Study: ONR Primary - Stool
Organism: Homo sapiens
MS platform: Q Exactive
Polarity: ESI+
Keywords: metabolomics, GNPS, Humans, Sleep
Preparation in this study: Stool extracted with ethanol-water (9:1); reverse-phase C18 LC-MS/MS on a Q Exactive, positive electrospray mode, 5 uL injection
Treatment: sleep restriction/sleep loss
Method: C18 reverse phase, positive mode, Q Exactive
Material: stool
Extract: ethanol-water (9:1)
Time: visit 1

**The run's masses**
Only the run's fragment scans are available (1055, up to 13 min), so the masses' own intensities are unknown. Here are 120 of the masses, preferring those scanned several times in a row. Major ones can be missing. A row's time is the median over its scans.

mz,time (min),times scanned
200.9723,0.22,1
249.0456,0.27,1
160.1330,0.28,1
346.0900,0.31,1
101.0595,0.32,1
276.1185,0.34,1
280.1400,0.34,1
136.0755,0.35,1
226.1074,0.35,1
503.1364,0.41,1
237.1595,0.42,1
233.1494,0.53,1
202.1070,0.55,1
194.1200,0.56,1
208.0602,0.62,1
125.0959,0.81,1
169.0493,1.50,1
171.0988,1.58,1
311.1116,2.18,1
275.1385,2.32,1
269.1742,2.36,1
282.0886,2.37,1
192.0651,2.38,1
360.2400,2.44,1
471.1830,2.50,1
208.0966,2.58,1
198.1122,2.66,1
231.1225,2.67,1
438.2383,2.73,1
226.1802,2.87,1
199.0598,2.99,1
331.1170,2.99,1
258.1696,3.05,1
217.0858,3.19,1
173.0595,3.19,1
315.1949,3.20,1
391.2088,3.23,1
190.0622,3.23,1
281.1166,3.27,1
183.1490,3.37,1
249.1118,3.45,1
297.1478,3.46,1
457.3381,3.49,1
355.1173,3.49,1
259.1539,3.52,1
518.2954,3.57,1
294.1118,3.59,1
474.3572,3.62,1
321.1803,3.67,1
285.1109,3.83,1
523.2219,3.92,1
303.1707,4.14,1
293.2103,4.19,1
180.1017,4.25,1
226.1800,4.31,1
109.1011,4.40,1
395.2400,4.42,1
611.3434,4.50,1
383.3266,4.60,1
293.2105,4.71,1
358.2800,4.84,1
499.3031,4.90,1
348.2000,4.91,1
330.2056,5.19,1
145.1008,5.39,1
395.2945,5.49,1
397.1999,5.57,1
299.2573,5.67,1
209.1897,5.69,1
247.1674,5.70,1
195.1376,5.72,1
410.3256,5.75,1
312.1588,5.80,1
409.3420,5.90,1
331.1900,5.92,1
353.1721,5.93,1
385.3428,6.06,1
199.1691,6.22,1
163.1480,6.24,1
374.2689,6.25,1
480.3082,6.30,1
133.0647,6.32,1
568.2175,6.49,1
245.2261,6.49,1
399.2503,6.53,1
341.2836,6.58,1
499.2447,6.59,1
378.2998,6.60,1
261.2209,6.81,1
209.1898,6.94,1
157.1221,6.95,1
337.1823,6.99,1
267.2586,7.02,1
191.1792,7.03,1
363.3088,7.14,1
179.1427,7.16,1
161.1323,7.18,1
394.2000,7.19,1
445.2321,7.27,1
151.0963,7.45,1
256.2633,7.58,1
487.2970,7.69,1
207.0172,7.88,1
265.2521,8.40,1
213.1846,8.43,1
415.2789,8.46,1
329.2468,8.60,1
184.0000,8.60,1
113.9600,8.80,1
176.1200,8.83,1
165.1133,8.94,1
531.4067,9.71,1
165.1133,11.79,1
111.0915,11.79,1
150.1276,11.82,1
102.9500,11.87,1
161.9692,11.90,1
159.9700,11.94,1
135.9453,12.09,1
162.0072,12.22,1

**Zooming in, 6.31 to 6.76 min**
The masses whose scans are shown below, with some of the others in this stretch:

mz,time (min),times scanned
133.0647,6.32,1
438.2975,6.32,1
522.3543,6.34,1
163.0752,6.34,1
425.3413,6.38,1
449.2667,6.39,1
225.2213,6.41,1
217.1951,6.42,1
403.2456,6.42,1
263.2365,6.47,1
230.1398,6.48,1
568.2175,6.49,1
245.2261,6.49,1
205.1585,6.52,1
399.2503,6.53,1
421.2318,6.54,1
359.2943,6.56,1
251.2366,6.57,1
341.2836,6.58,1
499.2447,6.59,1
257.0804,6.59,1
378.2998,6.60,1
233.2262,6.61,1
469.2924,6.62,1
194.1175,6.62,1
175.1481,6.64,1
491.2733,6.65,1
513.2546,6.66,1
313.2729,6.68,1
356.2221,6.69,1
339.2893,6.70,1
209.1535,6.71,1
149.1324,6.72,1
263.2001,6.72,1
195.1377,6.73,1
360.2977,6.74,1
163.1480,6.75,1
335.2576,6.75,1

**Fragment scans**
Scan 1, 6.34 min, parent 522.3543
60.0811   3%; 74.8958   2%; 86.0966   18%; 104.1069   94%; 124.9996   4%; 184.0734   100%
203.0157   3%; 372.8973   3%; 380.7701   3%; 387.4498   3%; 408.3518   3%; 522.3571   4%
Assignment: [M+H]+ of LPC 18:1, C26H52NO7P (rule-based lipid annotation).
Assigned peaks:
  86.0966 C5H12N+
  104.1069 C5H14NO+
  184.0734 C5H15NO4P+
  522.3571 C26H53NO7P+ precursor

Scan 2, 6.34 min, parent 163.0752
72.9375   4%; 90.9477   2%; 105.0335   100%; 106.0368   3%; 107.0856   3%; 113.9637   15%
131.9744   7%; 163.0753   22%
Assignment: Composition C10H11O2+; not identified further. Estimated probability 0.92.
Assigned peaks:
  105.0335 C7H5O+ (loss of C3H6O)
  163.0753 C10H11O2+ precursor

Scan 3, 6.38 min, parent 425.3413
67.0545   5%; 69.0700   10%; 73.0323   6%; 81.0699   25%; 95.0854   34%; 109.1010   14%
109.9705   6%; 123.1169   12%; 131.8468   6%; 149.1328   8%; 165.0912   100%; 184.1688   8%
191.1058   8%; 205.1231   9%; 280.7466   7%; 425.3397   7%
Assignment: Ion C29H45O2+, likely [M+H]+ of C29H44O2; structure open. Estimated probability 0.91.
Chance of each structure for C29H44O2 [M+H]+:
  alpha-Tocotrienol, CC(C)=CCCC(C)=CCCC(C)=CCCC1(C)CCc2c(C)c(O)c(C)c(C)c2O1: 0.50
  C=C(CCC=C(C)CCC=C(C)CCC=C(C)C)CCc1c(C)c(O)c(C)c(C)c1O: 0.09
  CCC(C)=CCCC(C)=CCCC(C)=CCCC1CCc2c(C)c(O)c(C)c(C)c2O1: 0.04
  other: 0.37
Assigned peaks:
  67.0545 C5H7+
  69.0700 C5H9+
  81.0699 C6H9+
  95.0854 C7H11+
  109.1010 C8H13+
  123.1169 C9H15+
  149.1328 C11H17+
  165.0912 C10H13O2+
  191.1058 C12H15O2+
  205.1231 C13H17O2+
  425.3397 C29H45O2+ precursor

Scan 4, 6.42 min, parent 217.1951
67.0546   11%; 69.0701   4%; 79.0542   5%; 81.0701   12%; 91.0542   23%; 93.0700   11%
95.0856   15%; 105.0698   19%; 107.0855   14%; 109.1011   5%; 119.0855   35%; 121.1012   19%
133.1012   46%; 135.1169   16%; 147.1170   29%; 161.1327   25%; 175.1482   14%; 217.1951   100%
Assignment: Composition C16H25+; not identified further. Estimated probability 1.00.
Assigned peaks:
  67.0546 C5H7+
  69.0701 C5H9+
  79.0542 C6H7+
  81.0701 C6H9+
  91.0542 C7H7+
  93.0700 C7H9+
  95.0856 C7H11+
  105.0698 C8H9+
  107.0855 C8H11+
  109.1011 C8H13+
  119.0855 C9H11+ (loss of C7H14)
  121.1012 C9H13+ (loss of C7H12)
  133.1012 C10H13+ (loss of C6H12)
  135.1169 C10H15+ (loss of C6H10)
  147.1170 C11H15+ (loss of C5H10)
  161.1327 C12H17+ (loss of C4H8)
  175.1482 C13H19+ (loss of C3H6)
  217.1951 C16H25+ precursor

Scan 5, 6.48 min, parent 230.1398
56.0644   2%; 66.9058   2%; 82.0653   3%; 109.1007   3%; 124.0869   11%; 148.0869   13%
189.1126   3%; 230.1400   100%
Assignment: Composition C12H16N5+; not identified further. Estimated probability 0.99.
Assigned peaks:
  82.0653 C5H8N+
  109.1007 C8H13+
  124.0869 C6H10N3+
  148.0869 C8H10N3+ (loss of C4H6N2)
  189.1126 C10H13N4+ (loss of C2H3N)
  230.1400 C12H16N5+ precursor

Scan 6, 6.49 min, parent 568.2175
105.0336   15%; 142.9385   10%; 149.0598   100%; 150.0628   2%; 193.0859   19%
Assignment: Ion C30H34NO10+, likely [M+NH4]+ of C30H30O10; structure open. Estimated probability 0.99.
Chance of each structure for C30H30O10 [M+NH4]+:
  O=C(OCCOCCOC(=O)c1ccccc1C(=O)OCCOCCOC(=O)c1ccccc1)c1ccccc1 (in silico): 0.19
  other: 0.81
Assigned peaks:
  105.0336 C7H5O+
  149.0598 C9H9O2+
  193.0859 C11H13O3+

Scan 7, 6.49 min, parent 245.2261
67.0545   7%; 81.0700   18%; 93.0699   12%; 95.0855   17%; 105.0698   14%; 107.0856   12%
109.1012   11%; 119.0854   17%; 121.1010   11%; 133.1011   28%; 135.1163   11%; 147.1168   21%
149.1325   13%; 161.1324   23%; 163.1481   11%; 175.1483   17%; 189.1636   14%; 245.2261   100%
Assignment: Composition C18H29+; not identified further. Estimated probability 1.00.
Assigned peaks:
  67.0545 C5H7+
  81.0700 C6H9+
  93.0699 C7H9+
  95.0855 C7H11+
  105.0698 C8H9+
  107.0856 C8H11+
  109.1012 C8H13+
  119.0854 C9H11+
  121.1010 C9H13+
  133.1011 C10H13+
  135.1163 C10H15+
  147.1168 C11H15+ (loss of C7H14)
  149.1325 C11H17+ (loss of C7H12)
  161.1324 C12H17+ (loss of C6H12)
  163.1481 C12H19+ (loss of C6H10)
  175.1483 C13H19+ (loss of C5H10)
  189.1636 C14H21+ (loss of C4H8)
  245.2261 C18H29+ precursor

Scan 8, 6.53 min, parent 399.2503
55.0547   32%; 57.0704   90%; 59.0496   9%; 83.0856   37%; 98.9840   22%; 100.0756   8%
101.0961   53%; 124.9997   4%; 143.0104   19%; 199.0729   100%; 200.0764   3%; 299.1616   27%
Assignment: Tri(butoxyethyl)phosphate, CCCCOCCOP(=O)(OCCOCCCC)OCCOCCCC; C18H39O7P, [M+H]+. No standard was run. Estimated probability 0.97.
Chance of each structure for C18H39O7P [M+H]+:
  Tri(butoxyethyl)phosphate, CCCCOCCOP(=O)(OCCOCCCC)OCCOCCCC: 0.97
  other: 0.03
Assigned peaks:
  55.0547 C4H7+
  57.0704 C4H9+ (*CCCC)
  59.0496 C3H7O+
  83.0856 C6H11+
  98.9840 H4O4P+
  101.0961 C6H13O+ (*CCOCCCC)
  124.9997 C2H6O4P+
  143.0104 C2H8O5P+
  199.0729 C6H16O5P+
  299.1616 C12H28O6P+ (*OP(=O)(OCCOCCCC)OCCOCCCC)

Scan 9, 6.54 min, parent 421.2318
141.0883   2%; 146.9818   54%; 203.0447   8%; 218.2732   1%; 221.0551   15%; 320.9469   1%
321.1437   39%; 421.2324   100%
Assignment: Elutes with scan 8, and together they fit one molecule, C18H39O7P, as [M+H]+ there and [M+Na]+ here. That would make the ion C18H39NaO7P+.
Chance of each structure for C18H39O7P [M+Na]+:
  Tri(butoxyethyl)phosphate, CCCCOCCOP(=O)(OCCOCCCC)OCCOCCCC: 0.17
  other: 0.83
Assigned peaks:
  146.9818 C2H5NaO4P+
  203.0447 C6H13NaO4P+
  221.0551 C6H15NaO5P+
  321.1437 C12H27NaO6P+
  421.2324 C18H39NaO7P+ precursor

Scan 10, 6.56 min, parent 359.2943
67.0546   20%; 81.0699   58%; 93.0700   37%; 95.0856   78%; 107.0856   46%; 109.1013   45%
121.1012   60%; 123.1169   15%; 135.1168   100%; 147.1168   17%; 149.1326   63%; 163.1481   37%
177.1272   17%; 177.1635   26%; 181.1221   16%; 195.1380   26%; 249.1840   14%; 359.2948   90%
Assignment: [M+H-H2O]+ of Lithocholic acid (C24H40O3); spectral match. CC(CCC(=O)O)C1CCC2C3CCC4CC(O)CCC4(C)C3CCC12C.
Assigned peaks:
  67.0546 C5H7+
  81.0699 C6H9+
  93.0700 C7H9+
  95.0856 C7H11+
  107.0856 C8H11+
  109.1013 C8H13+
  121.1012 C9H13+
  123.1169 C9H15+
  135.1168 C10H15+
  147.1168 C11H15+
  149.1326 C11H17+
  163.1481 C12H19+
  177.1272 C12H17O+
  177.1635 C13H21+
  181.1221 C11H17O2+
  195.1380 C12H19O2+
  249.1840 C16H25O2+
  359.2948 C24H39O2+ precursor

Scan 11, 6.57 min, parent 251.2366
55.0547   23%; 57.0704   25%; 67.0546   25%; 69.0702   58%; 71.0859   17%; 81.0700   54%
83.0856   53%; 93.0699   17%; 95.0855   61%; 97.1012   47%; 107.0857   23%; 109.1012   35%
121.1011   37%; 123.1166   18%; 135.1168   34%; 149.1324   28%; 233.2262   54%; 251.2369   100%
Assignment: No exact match. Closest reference: FA 18:1 ([M+H-H2O]+ 265.2526), shifted by -14.0157 (-CH2). Ion formula C17H31O+.
Assigned peaks:
  55.0547 C4H7+
  57.0704 C4H9+
  67.0546 C5H7+
  69.0702 C5H9+
  71.0859 C5H11+
  81.0700 C6H9+
  83.0856 C6H11+
  93.0699 C7H9+
  95.0855 C7H11+
  97.1012 C7H13+
  107.0857 C8H11+
  109.1012 C8H13+
  121.1011 C9H13+
  123.1166 C9H15+
  135.1168 C10H15+
  149.1324 C11H17+
  233.2262 C17H29+ (loss of H2O)
  251.2369 C17H31O+ precursor

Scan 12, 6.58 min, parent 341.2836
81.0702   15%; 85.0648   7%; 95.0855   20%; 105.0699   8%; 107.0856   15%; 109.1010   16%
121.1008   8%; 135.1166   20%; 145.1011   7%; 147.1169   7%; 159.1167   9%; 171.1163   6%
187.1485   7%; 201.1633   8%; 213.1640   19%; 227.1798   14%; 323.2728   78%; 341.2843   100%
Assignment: Comes out with scan 10, and the two masses fit one molecule, C24H40O3, as [M+H-H2O]+ there and [M+H-2H2O]+ here. The ion is then C24H37O+.
Chance of each structure:
  CC(CCC=O)C1CCC2C3CCC4CC(O)CCC4(C)C3=CCC12C as [M+H-H2O]+: 0.04
  CC(=O)CCCC1CCC2C3CC=C4CC(O)CCC4(C)C3CCC12C as [M+H-H2O]+: 0.03
  Lithocholic acid, CC(CCC(=O)O)C1CCC2C3CCC4CC(O)CCC4(C)C3CCC12C as [M+H-2H2O]+: 0.03
  other: 0.90
Assigned peaks:
  81.0702 C6H9+
  85.0648 C5H9O+
  95.0855 C7H11+
  105.0699 C8H9+
  107.0856 C8H11+
  109.1010 C8H13+
  121.1008 C9H13+
  135.1166 C10H15+
  145.1011 C11H13+
  147.1169 C11H15+
  159.1167 C12H15+
  171.1163 C13H15+
  187.1485 C14H19+
  201.1633 C15H21+
  213.1640 C16H21+
  227.1798 C17H23+
  323.2728 C24H35+ (loss of H2O)
  341.2843 C24H37O+ precursor

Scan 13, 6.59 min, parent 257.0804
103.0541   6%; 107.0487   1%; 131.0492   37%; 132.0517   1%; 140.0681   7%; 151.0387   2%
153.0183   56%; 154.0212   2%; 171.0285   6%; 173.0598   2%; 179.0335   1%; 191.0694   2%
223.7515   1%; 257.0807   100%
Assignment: [M+H]+ of Pinocembrin (C15H12O4); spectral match. O=C1CC(c2ccccc2)Oc2cc(O)cc(O)c21.
Assigned peaks:
  103.0541 C8H7+
  107.0487 C7H7O+
  131.0492 C9H7O+
  151.0387 C8H7O3+
  153.0183 C7H5O4+
  173.0598 C11H9O2+ (loss of C4H4O2)
  179.0335 C9H7O4+ (*C1CC(=O)c2c(O)cc(O)cc2O1)
  191.0694 C11H11O3+ (loss of C4H2O)
  257.0807 C15H13O4+ precursor

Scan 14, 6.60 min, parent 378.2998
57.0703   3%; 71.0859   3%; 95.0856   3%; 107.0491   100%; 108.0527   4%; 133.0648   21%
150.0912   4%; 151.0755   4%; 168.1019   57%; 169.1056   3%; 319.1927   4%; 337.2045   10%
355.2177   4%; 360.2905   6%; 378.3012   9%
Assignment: Composition C23H40NO3+; not identified further. Estimated probability 1.00. Class: Benzene and substituted derivatives.
Assigned peaks:
  107.0491 C7H7O+
  133.0648 C9H9O+
  168.1019 C9H14NO2+
  360.2905 C23H38NO2+ (loss of H2O)
  378.3012 C23H40NO3+ precursor

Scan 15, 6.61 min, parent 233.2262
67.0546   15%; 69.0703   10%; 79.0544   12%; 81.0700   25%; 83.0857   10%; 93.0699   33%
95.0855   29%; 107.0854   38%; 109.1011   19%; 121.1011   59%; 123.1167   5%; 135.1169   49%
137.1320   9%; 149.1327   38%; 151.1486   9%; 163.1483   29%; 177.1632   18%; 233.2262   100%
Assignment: Composition C17H29+; not identified further. Estimated probability 1.00.
Assigned peaks:
  67.0546 C5H7+
  69.0703 C5H9+
  79.0544 C6H7+
  81.0700 C6H9+
  83.0857 C6H11+
  93.0699 C7H9+
  95.0855 C7H11+
  107.0854 C8H11+
  109.1011 C8H13+
  121.1011 C9H13+
  123.1167 C9H15+
  135.1169 C10H15+ (loss of C7H14)
  137.1320 C10H17+ (loss of C7H12)
  149.1327 C11H17+ (loss of C6H12)
  151.1486 C11H19+ (loss of C6H10)
  163.1483 C12H19+ (loss of C5H10)
  177.1632 C13H21+ (loss of C4H8)
  233.2262 C17H29+ precursor

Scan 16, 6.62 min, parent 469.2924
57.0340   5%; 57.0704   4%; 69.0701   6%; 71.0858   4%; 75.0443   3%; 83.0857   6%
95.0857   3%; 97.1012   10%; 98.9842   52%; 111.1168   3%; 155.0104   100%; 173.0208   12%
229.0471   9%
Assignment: Lipid LPG O-16:1 (C22H45O8P, [M+H]+); chains and positions are not fixed. Estimated probability 0.93.
Assigned peaks:
  57.0340 C3H5O+
  69.0701 C5H9+
  83.0857 C6H11+
  97.1012 C7H13+
  98.9842 H4O4P+
  155.0104 C3H8O5P+
  173.0208 C3H10O6P+
  229.0471 C6H14O7P+

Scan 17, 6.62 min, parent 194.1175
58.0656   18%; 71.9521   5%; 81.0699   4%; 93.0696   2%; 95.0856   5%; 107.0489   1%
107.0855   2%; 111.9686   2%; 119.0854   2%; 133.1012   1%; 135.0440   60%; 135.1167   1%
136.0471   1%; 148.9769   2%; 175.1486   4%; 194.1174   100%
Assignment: Composition C11H16NO2+; not identified further. Estimated probability 1.00.
Assigned peaks:
  58.0656 C3H8N+
  81.0699 C6H9+
  95.0856 C7H11+ (loss of C4H5NO2)
  135.0440 C8H7O2+ (loss of C3H9N)
  194.1174 C11H16NO2+ precursor

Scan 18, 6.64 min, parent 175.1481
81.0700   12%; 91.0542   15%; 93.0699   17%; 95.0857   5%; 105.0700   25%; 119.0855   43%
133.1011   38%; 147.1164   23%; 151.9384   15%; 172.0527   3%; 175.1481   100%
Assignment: Composition C13H19+; not identified further. Estimated probability 1.00.
Assigned peaks:
  81.0700 C6H9+ (loss of C7H10)
  91.0542 C7H7+ (loss of C6H12)
  93.0699 C7H9+ (loss of C6H10)
  95.0857 C7H11+ (loss of C6H8)
  105.0700 C8H9+ (loss of C5H10)
  119.0855 C9H11+ (loss of C4H8)
  133.1011 C10H13+ (loss of C3H6)
  147.1164 C11H15+ (loss of C2H4)
  175.1481 C13H19+ precursor

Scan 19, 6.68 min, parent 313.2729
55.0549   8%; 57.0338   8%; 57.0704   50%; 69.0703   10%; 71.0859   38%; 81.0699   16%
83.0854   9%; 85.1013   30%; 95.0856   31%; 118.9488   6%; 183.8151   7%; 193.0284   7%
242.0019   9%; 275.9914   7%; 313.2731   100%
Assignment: Composition C19H37O3+; not identified further. Possibly formed in the source. Estimated probability 1.00.
Assigned peaks:
  55.0549 C4H7+
  57.0338 C3H5O+
  57.0704 C4H9+
  69.0703 C5H9+
  71.0859 C5H11+
  81.0699 C6H9+
  83.0854 C6H11+
  85.1013 C6H13+
  95.0856 C7H11+
  313.2731 C19H37O3+ precursor

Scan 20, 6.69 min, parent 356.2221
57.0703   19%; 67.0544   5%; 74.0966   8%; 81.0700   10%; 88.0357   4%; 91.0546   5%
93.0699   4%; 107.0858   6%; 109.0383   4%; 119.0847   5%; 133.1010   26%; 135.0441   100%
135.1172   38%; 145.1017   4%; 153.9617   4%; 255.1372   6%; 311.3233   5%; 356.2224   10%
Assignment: Composition C22H30NO3+; not identified further. Estimated probability 1.00.
Assigned peaks:
  57.0703 C4H9+
  67.0544 C5H7+
  74.0966 C4H12N+
  81.0700 C6H9+
  91.0546 C7H7+
  93.0699 C7H9+
  107.0858 C8H11+
  119.0847 C9H11+
  133.1010 C10H13+
  135.0441 C8H7O2+
  135.1172 C10H15+
  145.1017 C11H13+
  255.1372 C17H19O2+
  356.2224 C22H30NO3+ precursor

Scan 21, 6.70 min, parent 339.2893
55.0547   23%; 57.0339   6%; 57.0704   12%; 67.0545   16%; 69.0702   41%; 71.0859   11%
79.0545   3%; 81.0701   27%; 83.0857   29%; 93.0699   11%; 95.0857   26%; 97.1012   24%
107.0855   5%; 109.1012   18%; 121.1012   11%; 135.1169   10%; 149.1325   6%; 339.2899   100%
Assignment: Ion C21H39O3+, likely [M+H-H2O]+ of C21H40O4; structure open. Estimated probability 0.98.
Assigned peaks:
  55.0547 C4H7+
  57.0339 C3H5O+
  57.0704 C4H9+
  67.0545 C5H7+
  69.0702 C5H9+
  71.0859 C5H11+
  79.0545 C6H7+
  81.0701 C6H9+
  83.0857 C6H11+
  93.0699 C7H9+
  95.0857 C7H11+
  97.1012 C7H13+
  107.0855 C8H11+
  109.1012 C8H13+
  121.1012 C9H13+
  135.1169 C10H15+
  149.1325 C11H17+
  339.2899 C21H39O3+ precursor

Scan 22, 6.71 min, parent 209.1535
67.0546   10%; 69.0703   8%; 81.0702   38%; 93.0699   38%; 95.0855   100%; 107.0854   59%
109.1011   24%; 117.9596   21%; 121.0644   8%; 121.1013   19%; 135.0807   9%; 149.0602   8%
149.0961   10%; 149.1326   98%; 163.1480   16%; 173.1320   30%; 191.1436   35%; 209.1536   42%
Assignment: Composition C13H21O2+; not identified further. Estimated probability 1.00.
Assigned peaks:
  67.0546 C5H7+
  69.0703 C5H9+
  81.0702 C6H9+
  93.0699 C7H9+
  95.0855 C7H11+
  107.0854 C8H11+
  109.1011 C8H13+
  121.0644 C8H9O+ (loss of C5H12O)
  121.1013 C9H13+ (loss of C4H8O2)
  135.0807 C9H11O+ (loss of C4H10O)
  149.0961 C10H13O+ (loss of C3H8O)
  149.1326 C11H17+ (loss of C2H4O2)
  163.1480 C12H19+ (loss of CH2O2)
  173.1320 C13H17+ (loss of 2 H2O)
  191.1436 C13H19O+ (loss of H2O)
  209.1536 C13H21O2+ precursor

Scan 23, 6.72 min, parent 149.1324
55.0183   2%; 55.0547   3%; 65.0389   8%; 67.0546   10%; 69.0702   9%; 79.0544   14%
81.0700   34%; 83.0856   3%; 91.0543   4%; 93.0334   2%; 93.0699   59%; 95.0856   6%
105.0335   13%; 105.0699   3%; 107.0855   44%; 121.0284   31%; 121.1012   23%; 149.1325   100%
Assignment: Composition C11H17+; not identified further. Estimated probability 1.00.
Assigned peaks:
  55.0547 C4H7+ (loss of C7H10)
  65.0389 C5H5+ (loss of C6H12)
  67.0546 C5H7+ (loss of C6H10)
  69.0702 C5H9+ (loss of C6H8)
  79.0544 C6H7+ (loss of C5H10)
  81.0700 C6H9+ (loss of C5H8)
  83.0856 C6H11+ (loss of C5H6)
  91.0543 C7H7+ (loss of C4H10)
  93.0699 C7H9+ (loss of C4H8)
  95.0856 C7H11+ (loss of C4H6)
  105.0699 C8H9+ (loss of C3H8)
  107.0855 C8H11+ (loss of C3H6)
  121.1012 C9H13+ (loss of C2H4)
  149.1325 C11H17+ precursor

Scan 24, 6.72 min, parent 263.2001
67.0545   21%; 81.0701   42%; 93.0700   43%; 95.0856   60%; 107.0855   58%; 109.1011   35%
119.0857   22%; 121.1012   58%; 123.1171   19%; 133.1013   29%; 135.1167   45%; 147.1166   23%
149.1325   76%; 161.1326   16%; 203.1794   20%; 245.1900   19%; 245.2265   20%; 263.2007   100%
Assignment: Composition C17H27O2+; not identified further. Estimated probability 1.00.
Assigned peaks:
  67.0545 C5H7+
  81.0701 C6H9+
  93.0700 C7H9+
  95.0856 C7H11+
  107.0855 C8H11+
  109.1011 C8H13+
  119.0857 C9H11+
  121.1012 C9H13+
  123.1171 C9H15+
  133.1013 C10H13+
  135.1167 C10H15+
  147.1166 C11H15+
  149.1325 C11H17+
  161.1326 C12H17+
  203.1794 C15H23+ (loss of C2H4O2)
  245.1900 C17H25O+ (loss of H2O)
  263.2007 C17H27O2+ precursor

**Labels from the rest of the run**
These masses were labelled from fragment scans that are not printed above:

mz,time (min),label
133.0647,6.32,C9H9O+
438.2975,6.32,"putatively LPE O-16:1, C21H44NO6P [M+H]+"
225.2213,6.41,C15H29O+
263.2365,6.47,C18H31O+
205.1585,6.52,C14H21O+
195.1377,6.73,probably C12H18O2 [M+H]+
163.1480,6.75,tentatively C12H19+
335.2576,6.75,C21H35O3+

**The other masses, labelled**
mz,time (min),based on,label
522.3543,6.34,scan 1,"LPC 18:1, C26H52NO7P [M+H]+"
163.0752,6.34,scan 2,C10H11O2+
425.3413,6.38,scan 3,probably C29H44O2 [M+H]+
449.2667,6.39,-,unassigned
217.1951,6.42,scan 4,C16H25+
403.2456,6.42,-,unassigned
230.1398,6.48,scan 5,C12H16N5+
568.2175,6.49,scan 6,probably C30H30O10 [M+NH4]+
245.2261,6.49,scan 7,C18H29+
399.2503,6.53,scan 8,"Tri(butoxyethyl)phosphate, C18H39O7P [M+H]+, usually a lab contaminant"
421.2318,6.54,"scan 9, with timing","probably [M+Na]+ of the molecule that gives 399.2503 (Tri(butoxyethyl)phosphate), usually a lab contaminant"
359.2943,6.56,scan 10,"putatively Lithocholic acid, C24H40O3 [M+H-H2O]+"
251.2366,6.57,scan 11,C17H31O+
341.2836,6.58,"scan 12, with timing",probably [M+H-2H2O]+ of the molecule that gives 359.2943 (putatively Lithocholic acid)
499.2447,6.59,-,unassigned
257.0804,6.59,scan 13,"putatively Pinocembrin, C15H12O4 [M+H]+"
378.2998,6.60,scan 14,C23H40NO3+
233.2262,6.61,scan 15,C17H29+
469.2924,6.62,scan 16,"LPG O-16:1, C22H45O8P [M+H]+"
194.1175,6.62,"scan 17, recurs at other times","C11H16NO2+ (perhaps background, or a peak's tail)"
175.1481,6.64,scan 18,C13H19+
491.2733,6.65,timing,probably [M+Na]+ of the molecule that gives 469.2924 (LPG O-16:1)
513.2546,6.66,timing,probably [M+2Na-H]+ of the molecule that gives 469.2924 (LPG O-16:1)
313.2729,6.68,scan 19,C19H37O3+
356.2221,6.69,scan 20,C22H30NO3+
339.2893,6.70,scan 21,probably C21H40O4 [M+H-H2O]+
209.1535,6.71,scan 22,C13H21O2+
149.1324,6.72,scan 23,C11H17+
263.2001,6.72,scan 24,C17H27O2+
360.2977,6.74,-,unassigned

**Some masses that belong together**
- At 6.53 min, 2 masses probably come from one molecule, Tri(butoxyethyl)phosphate (C18H39O7P), usually a lab contaminant: 399.2503 [M+H]+ and 421.2318 [M+Na]+.
- At 6.56 min, 2 masses probably come from one molecule, putatively Lithocholic acid (C24H40O3): 359.2943 [M+H-H2O]+ and 341.2836 [M+H-2H2O]+.
- At 6.62 min, 3 masses probably come from one molecule, LPG O-16:1 (C22H45O8P): 469.2924 [M+H]+, 491.2733 [M+Na]+ and 513.2546 [M+2Na-H]+.